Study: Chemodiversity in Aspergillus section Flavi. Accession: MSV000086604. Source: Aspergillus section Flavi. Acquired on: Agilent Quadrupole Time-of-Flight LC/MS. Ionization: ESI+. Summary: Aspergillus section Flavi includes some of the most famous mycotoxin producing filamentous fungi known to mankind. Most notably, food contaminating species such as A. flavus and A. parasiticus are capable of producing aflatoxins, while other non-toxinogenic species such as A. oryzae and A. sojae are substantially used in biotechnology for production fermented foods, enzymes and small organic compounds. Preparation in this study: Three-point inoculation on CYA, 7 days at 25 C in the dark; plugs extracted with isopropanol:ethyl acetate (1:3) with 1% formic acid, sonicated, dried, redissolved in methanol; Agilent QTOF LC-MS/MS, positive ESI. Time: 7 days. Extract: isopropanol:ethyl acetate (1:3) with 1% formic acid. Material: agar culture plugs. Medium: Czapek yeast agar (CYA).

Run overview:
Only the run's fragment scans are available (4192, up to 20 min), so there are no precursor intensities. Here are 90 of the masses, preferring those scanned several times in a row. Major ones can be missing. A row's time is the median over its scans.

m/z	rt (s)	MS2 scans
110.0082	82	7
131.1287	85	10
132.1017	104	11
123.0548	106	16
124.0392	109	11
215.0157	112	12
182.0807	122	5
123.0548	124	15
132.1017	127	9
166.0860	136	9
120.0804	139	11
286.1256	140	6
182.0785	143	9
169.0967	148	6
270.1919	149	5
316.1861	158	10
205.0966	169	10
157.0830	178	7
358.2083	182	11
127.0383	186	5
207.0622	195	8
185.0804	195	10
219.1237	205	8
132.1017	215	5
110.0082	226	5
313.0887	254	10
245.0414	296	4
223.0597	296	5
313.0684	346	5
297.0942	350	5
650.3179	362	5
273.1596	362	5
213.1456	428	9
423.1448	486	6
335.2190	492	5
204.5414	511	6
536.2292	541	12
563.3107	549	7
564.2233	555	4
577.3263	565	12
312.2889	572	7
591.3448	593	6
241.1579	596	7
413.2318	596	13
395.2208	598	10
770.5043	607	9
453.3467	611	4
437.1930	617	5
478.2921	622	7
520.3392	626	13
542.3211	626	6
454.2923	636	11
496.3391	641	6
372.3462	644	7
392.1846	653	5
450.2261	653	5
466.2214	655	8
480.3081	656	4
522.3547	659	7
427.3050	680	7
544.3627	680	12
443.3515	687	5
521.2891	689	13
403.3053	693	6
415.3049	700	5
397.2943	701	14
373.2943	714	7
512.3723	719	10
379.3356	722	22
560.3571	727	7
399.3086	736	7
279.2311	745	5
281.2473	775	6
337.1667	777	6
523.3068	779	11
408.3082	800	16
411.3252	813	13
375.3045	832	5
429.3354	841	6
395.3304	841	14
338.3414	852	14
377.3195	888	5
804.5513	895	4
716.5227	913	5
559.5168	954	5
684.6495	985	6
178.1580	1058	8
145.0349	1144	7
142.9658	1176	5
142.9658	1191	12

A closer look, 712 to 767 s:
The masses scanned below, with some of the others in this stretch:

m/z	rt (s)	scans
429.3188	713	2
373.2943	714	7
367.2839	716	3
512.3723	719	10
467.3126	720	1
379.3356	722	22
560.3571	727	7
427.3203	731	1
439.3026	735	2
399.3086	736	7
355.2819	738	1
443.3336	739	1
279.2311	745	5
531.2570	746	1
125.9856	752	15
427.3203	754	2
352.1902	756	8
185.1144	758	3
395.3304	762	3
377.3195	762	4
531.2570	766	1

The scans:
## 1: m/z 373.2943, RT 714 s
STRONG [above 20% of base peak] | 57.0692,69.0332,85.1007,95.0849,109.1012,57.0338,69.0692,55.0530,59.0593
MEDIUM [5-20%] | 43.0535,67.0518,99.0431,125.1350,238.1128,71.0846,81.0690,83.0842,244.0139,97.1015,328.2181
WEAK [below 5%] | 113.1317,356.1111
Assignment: Level 3: related to MG 18:0, with +O -H2 (+13.9793 Da). That gives C21H40O5 ([M+H]+). The scaffold is a hypothesis.
Fragment ions:
- 57.0338 C3H5O+
- 57.0692 C4H9+
- 69.0332 C4H5O+
- 69.0692 C5H9+
- 71.0846 C5H11+
- 81.0690 C6H9+
- 85.1007 C6H13+
- 95.0849 C7H11+
- 97.1015 C7H13+
- 99.0431 C5H7O2+
- 109.1012 C8H13+

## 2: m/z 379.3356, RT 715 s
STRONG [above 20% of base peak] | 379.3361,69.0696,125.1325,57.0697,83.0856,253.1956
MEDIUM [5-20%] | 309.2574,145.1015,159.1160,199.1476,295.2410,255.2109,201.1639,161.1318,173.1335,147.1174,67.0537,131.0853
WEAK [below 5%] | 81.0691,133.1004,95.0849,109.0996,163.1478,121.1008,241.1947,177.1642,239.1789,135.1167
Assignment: The ion is C28H43+. Likely class: Steroids and steroid derivatives.
Fragment ions:
- 57.0697 C4H9+
- 67.0537 C5H7+
- 69.0696 C5H9+
- 81.0691 C6H9+
- 83.0856 C6H11+
- 95.0849 C7H11+
- 121.1008 C9H13+
- 125.1325 C9H17+
- 131.0853 C10H11+
- 133.1004 C10H13+
- 135.1167 C10H15+
- 145.1015 C11H13+
- 147.1174 C11H15+
- 159.1160 C12H15+
- 161.1318 C12H17+
- 163.1478 C12H19+
- 177.1642 C13H21+
- 199.1476 C15H19+ (C13H24 lost)
- 201.1639 C15H21+ (C13H22 lost)
- 239.1789 C18H23+ (C10H20 lost)
- 241.1947 C18H25+ (C10H18 lost)
- 255.2109 C19H27+ (C9H16 lost)
- 295.2410 C22H31+ (C6H12 lost)
- 309.2574 C23H33+ (C5H10 lost)
- 379.3361 C28H43+ precursor
Candidates, with the chance of each:
- Ergosterol, CC(C)C(C)C=CC(C)C1CCC2C3=CC=C4CC(O)CCC4(C)C3CCC21C as [M+H-H2O]+, p=0.26
- CC(C)C(C)C=CC(C)C1CCC2C3C(O)C=C4CC(O)CCC4(C)C3CCC12C as [M+H-2H2O]+, p=0.08
- CC1=C(C=CC2=CCCC3(C)C2CCC3C(C)C=CC(C)C(C)C)CC(O)CC1 as [M+H-H2O]+, p=0.04
- ergosta-7,22-diene-3beta,6beta-diol, CC(C)C(C)C=CC(C)C1CCC2C3=CC(O)C4CC(O)CCC4(C)C3CCC21C as [M+H-2H2O]+, p=0.03
- not listed, p=0.59

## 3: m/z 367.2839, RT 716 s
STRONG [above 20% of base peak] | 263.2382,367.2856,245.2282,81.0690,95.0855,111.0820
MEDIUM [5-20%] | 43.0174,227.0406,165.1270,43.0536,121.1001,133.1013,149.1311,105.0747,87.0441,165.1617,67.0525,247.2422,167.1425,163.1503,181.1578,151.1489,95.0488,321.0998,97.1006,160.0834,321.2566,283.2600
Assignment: The ion is C22H39O4+.

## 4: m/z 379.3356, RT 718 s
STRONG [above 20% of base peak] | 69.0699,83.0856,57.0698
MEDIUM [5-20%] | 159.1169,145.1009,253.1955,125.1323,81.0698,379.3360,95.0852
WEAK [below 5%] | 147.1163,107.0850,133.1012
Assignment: The ion is C28H43+. Likely class: Steroids and steroid derivatives.
Fragment ions:
- 57.0698 C4H9+
- 69.0699 C5H9+
- 81.0698 C6H9+
- 83.0856 C6H11+
- 95.0852 C7H11+
- 107.0850 C8H11+
- 125.1323 C9H17+
- 133.1012 C10H13+
- 145.1009 C11H13+
- 147.1163 C11H15+
- 159.1169 C12H15+
- 253.1955 C19H25+ (C9H18 lost)
- 379.3360 C28H43+ precursor
Candidates, with the chance of each:
- Ergosterol, CC(C)C(C)C=CC(C)C1CCC2C3=CC=C4CC(O)CCC4(C)C3CCC21C as [M+H-H2O]+, p=0.26
- CC(C)C(C)C=CC(C)C1CCC2C3C(O)C=C4CC(O)CCC4(C)C3CCC12C as [M+H-2H2O]+, p=0.08
- CC1=C(C=CC2=CCCC3(C)C2CCC3C(C)C=CC(C)C(C)C)CC(O)CC1 as [M+H-H2O]+, p=0.04
- ergosta-7,22-diene-3beta,6beta-diol, CC(C)C(C)C=CC(C)C1CCC2C3=CC(O)C4CC(O)CCC4(C)C3CCC21C as [M+H-2H2O]+, p=0.03
- not listed, p=0.59

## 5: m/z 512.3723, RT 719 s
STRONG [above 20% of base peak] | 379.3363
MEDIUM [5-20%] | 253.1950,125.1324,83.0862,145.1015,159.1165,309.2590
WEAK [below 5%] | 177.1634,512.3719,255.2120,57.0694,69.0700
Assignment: The ion is C32H50NO4+. Likely class: Steroids and steroid derivatives.
Fragment ions:
- 57.0694 C4H9+
- 69.0700 C5H9+
- 83.0862 C6H11+
- 125.1324 C9H17+
- 145.1015 C11H13+
- 159.1165 C12H15+
- 177.1634 C13H21+
- 253.1950 C19H25+
- 379.3363 C28H43+ (C4H7NO4 lost)
- 512.3719 C32H50NO4+ precursor

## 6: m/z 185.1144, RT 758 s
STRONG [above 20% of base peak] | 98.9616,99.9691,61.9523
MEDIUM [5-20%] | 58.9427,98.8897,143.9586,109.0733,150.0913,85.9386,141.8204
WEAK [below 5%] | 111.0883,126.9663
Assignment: Reads as inorganic or metal-containing ion. A better scan would help confirm this.

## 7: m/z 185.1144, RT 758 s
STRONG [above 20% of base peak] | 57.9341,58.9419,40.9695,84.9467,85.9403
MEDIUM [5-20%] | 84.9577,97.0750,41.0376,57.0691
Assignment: Reads as inorganic or metal-containing ion.

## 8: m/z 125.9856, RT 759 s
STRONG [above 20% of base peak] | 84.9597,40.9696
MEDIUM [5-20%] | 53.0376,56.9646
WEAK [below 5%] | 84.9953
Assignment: Reads as inorganic or metal-containing ion.

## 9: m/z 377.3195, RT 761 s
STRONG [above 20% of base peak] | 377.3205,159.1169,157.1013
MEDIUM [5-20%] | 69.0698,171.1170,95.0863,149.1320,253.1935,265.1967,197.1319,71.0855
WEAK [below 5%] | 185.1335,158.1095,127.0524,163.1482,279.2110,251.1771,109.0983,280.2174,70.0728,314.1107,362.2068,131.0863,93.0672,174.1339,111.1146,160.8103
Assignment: The ion is C28H41+.
Fragment ions:
- 69.0698 C5H9+
- 71.0855 C5H11+
- 95.0863 C7H11+
- 149.1320 C11H17+
- 157.1013 C12H13+
- 159.1169 C12H15+
- 163.1482 C12H19+
- 171.1170 C13H15+
- 197.1319 C15H17+ (C13H24 lost)
- 253.1935 C19H25+ (C9H16 lost)
- 279.2110 C21H27+ (C7H14 lost)
- 377.3205 C28H41+ precursor
Candidates for C28H44O2 [M+H-2H2O]+, with the chance of each:
- CC1=C(C=CC2=CCCC3(C)C2CCC3C(C)C=CC(C)C(C)C)CC(O)CC1O, p=0.06
- CC(C)C(C)C=CC(C)C1CCC2C3=C(CCC21C)C1(C)CCC(O)CC1(O)C=C3 (in silico), p=0.05
- not listed, p=0.89

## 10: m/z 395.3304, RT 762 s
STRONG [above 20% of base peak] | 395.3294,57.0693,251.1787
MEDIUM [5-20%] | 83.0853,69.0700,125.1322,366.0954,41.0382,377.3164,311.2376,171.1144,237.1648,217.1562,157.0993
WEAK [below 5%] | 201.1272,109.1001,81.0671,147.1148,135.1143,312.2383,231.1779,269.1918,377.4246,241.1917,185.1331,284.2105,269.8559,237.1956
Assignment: The ion is C28H43O+.
Fragment ions:
- 41.0382 C3H5+
- 57.0693 C4H9+
- 69.0700 C5H9+
- 83.0853 C6H11+
- 109.1001 C8H13+
- 125.1322 C9H17+
- 201.1272 C14H17O+ (C14H26 lost)
- 251.1787 C19H23+ (C9H20O lost)
- 311.2376 C22H31O+ (C6H12 lost)
- 395.3294 C28H43O+ precursor

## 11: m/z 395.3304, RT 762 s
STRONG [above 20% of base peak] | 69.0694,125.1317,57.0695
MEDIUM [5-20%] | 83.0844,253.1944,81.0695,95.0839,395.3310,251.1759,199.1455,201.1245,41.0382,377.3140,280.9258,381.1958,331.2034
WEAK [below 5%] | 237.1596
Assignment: Likely formula C28H42O ([M+H]+, ion C28H43O+). A better scan would help confirm this.
Fragment ions:
- 41.0382 C3H5+
- 57.0695 C4H9+
- 69.0694 C5H9+
- 81.0695 C6H9+
- 83.0844 C6H11+
- 125.1317 C9H17+
- 253.1944 C19H25+ (C9H18O lost)
- 395.3310 C28H43O+ precursor
Candidates, with the chance of each:
- CC(C)C(C)C=CC(C)C1CC=C2C3=C(CCC21C)C1(C)CCC(O)CC1=CC3 as [M+H]+, p=0.26
- Cc1c2c(cc3c1CCC1(C)C3CCC1C(C)C=CC(C)C(C)C)CC(O)CC2 as [M+H]+, p=0.07
- Cerevisterol, CC(C)C(C)C=CC(C)C1CCC2C3=CC(O)C4(O)CC(O)CCC4(C)C3CCC21C as [M+H-2H2O]+, p=0.04
- not listed, p=0.63

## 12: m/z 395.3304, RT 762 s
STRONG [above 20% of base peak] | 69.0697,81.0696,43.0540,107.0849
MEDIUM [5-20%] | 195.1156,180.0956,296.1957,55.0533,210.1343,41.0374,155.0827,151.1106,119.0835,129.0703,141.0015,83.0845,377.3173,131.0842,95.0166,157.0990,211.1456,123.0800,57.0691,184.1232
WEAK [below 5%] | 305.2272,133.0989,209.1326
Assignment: Tentative composition C28H43O+.
Fragment ions:
- 43.0540 C3H7+
- 55.0533 C4H7+
- 57.0691 C4H9+
- 69.0697 C5H9+
- 81.0696 C6H9+
- 83.0845 C6H11+
- 107.0849 C8H11+
- 123.0800 C8H11O+
- 129.0703 C10H9+
- 131.0842 C10H11+
- 151.1106 C10H15O+
- 195.1156 C15H15+
- 209.1326 C16H17+ (C12H26O lost)

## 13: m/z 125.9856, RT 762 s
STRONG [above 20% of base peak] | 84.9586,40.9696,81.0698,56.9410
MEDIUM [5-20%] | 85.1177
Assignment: Reads as inorganic or metal-containing ion.

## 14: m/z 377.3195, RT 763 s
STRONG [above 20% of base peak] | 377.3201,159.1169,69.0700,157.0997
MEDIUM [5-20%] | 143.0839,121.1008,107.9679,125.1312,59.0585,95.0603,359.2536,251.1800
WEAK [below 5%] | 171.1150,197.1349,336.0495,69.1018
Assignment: Tentative composition C28H41+. A better scan would help confirm this.
Fragment ions:
- 69.0700 C5H9+
- 121.1008 C9H13+
- 125.1312 C9H17+
- 159.1169 C12H15+
- 377.3201 C28H41+ precursor

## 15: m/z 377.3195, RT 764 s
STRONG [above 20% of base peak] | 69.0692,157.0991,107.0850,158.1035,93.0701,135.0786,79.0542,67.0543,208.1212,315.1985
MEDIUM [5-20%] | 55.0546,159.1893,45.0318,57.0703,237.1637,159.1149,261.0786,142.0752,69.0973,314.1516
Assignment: Tentative composition C28H41+. A better scan would help confirm this.
Fragment ions:
- 55.0546 C4H7+
- 57.0703 C4H9+
- 67.0543 C5H7+
- 69.0692 C5H9+
- 79.0542 C6H7+
- 93.0701 C7H9+
- 107.0850 C8H11+
- 237.1637 C18H21+ (C10H20 lost)

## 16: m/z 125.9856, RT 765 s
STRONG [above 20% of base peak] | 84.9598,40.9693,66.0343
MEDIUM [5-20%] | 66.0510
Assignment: Reads as inorganic or metal-containing ion.

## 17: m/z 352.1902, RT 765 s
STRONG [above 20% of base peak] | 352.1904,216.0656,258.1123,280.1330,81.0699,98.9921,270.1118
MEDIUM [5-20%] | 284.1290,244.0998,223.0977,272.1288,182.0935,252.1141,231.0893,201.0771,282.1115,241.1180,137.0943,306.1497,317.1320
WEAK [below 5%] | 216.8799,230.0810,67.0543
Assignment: The ion is C22H26NO3+.
Fragment ions:
- 67.0543 C5H7+
- 81.0699 C6H9+
- 216.0656 C12H10NO3+ (C10H16 lost)
- 223.0977 C15H13NO+•
- 230.0810 C13H12NO3+ (C9H14 lost)
- 258.1123 C15H16NO3+ (C7H10 lost)
- 270.1118 C16H16NO3+ (C6H10 lost)
- 280.1330 C18H18NO2+ (C4H8O lost)
- 282.1115 C17H16NO3+ (C5H10 lost)
- 352.1904 C22H26NO3+ precursor

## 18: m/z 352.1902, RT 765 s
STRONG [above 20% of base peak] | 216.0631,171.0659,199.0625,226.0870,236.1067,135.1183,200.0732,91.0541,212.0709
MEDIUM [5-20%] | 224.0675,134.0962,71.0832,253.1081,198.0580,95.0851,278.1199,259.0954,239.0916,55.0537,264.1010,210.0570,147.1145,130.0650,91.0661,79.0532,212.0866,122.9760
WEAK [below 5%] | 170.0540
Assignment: Tentative composition C22H26NO3+.

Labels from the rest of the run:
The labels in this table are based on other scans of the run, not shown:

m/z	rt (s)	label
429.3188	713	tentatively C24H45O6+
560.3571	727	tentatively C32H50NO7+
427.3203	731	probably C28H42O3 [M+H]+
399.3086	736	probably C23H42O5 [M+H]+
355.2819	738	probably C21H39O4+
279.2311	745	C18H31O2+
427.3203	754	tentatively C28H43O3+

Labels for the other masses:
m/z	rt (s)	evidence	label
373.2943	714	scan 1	probably C21H40O5 [M+H]+
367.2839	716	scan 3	probably C22H39O4+
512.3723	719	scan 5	C32H50NO4+
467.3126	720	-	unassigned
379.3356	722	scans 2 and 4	C28H43+
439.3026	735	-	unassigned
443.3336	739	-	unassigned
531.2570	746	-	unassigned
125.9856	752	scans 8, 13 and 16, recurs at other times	probably an inorganic or metal-containing ion (perhaps background, or a peak's tail)
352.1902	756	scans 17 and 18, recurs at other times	C22H26NO3+ (perhaps background, or a peak's tail)
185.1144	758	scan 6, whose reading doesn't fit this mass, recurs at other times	unassigned (perhaps background, or a peak's tail)
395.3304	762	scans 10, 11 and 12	probably C28H42O [M+H]+
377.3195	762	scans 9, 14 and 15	C28H41+
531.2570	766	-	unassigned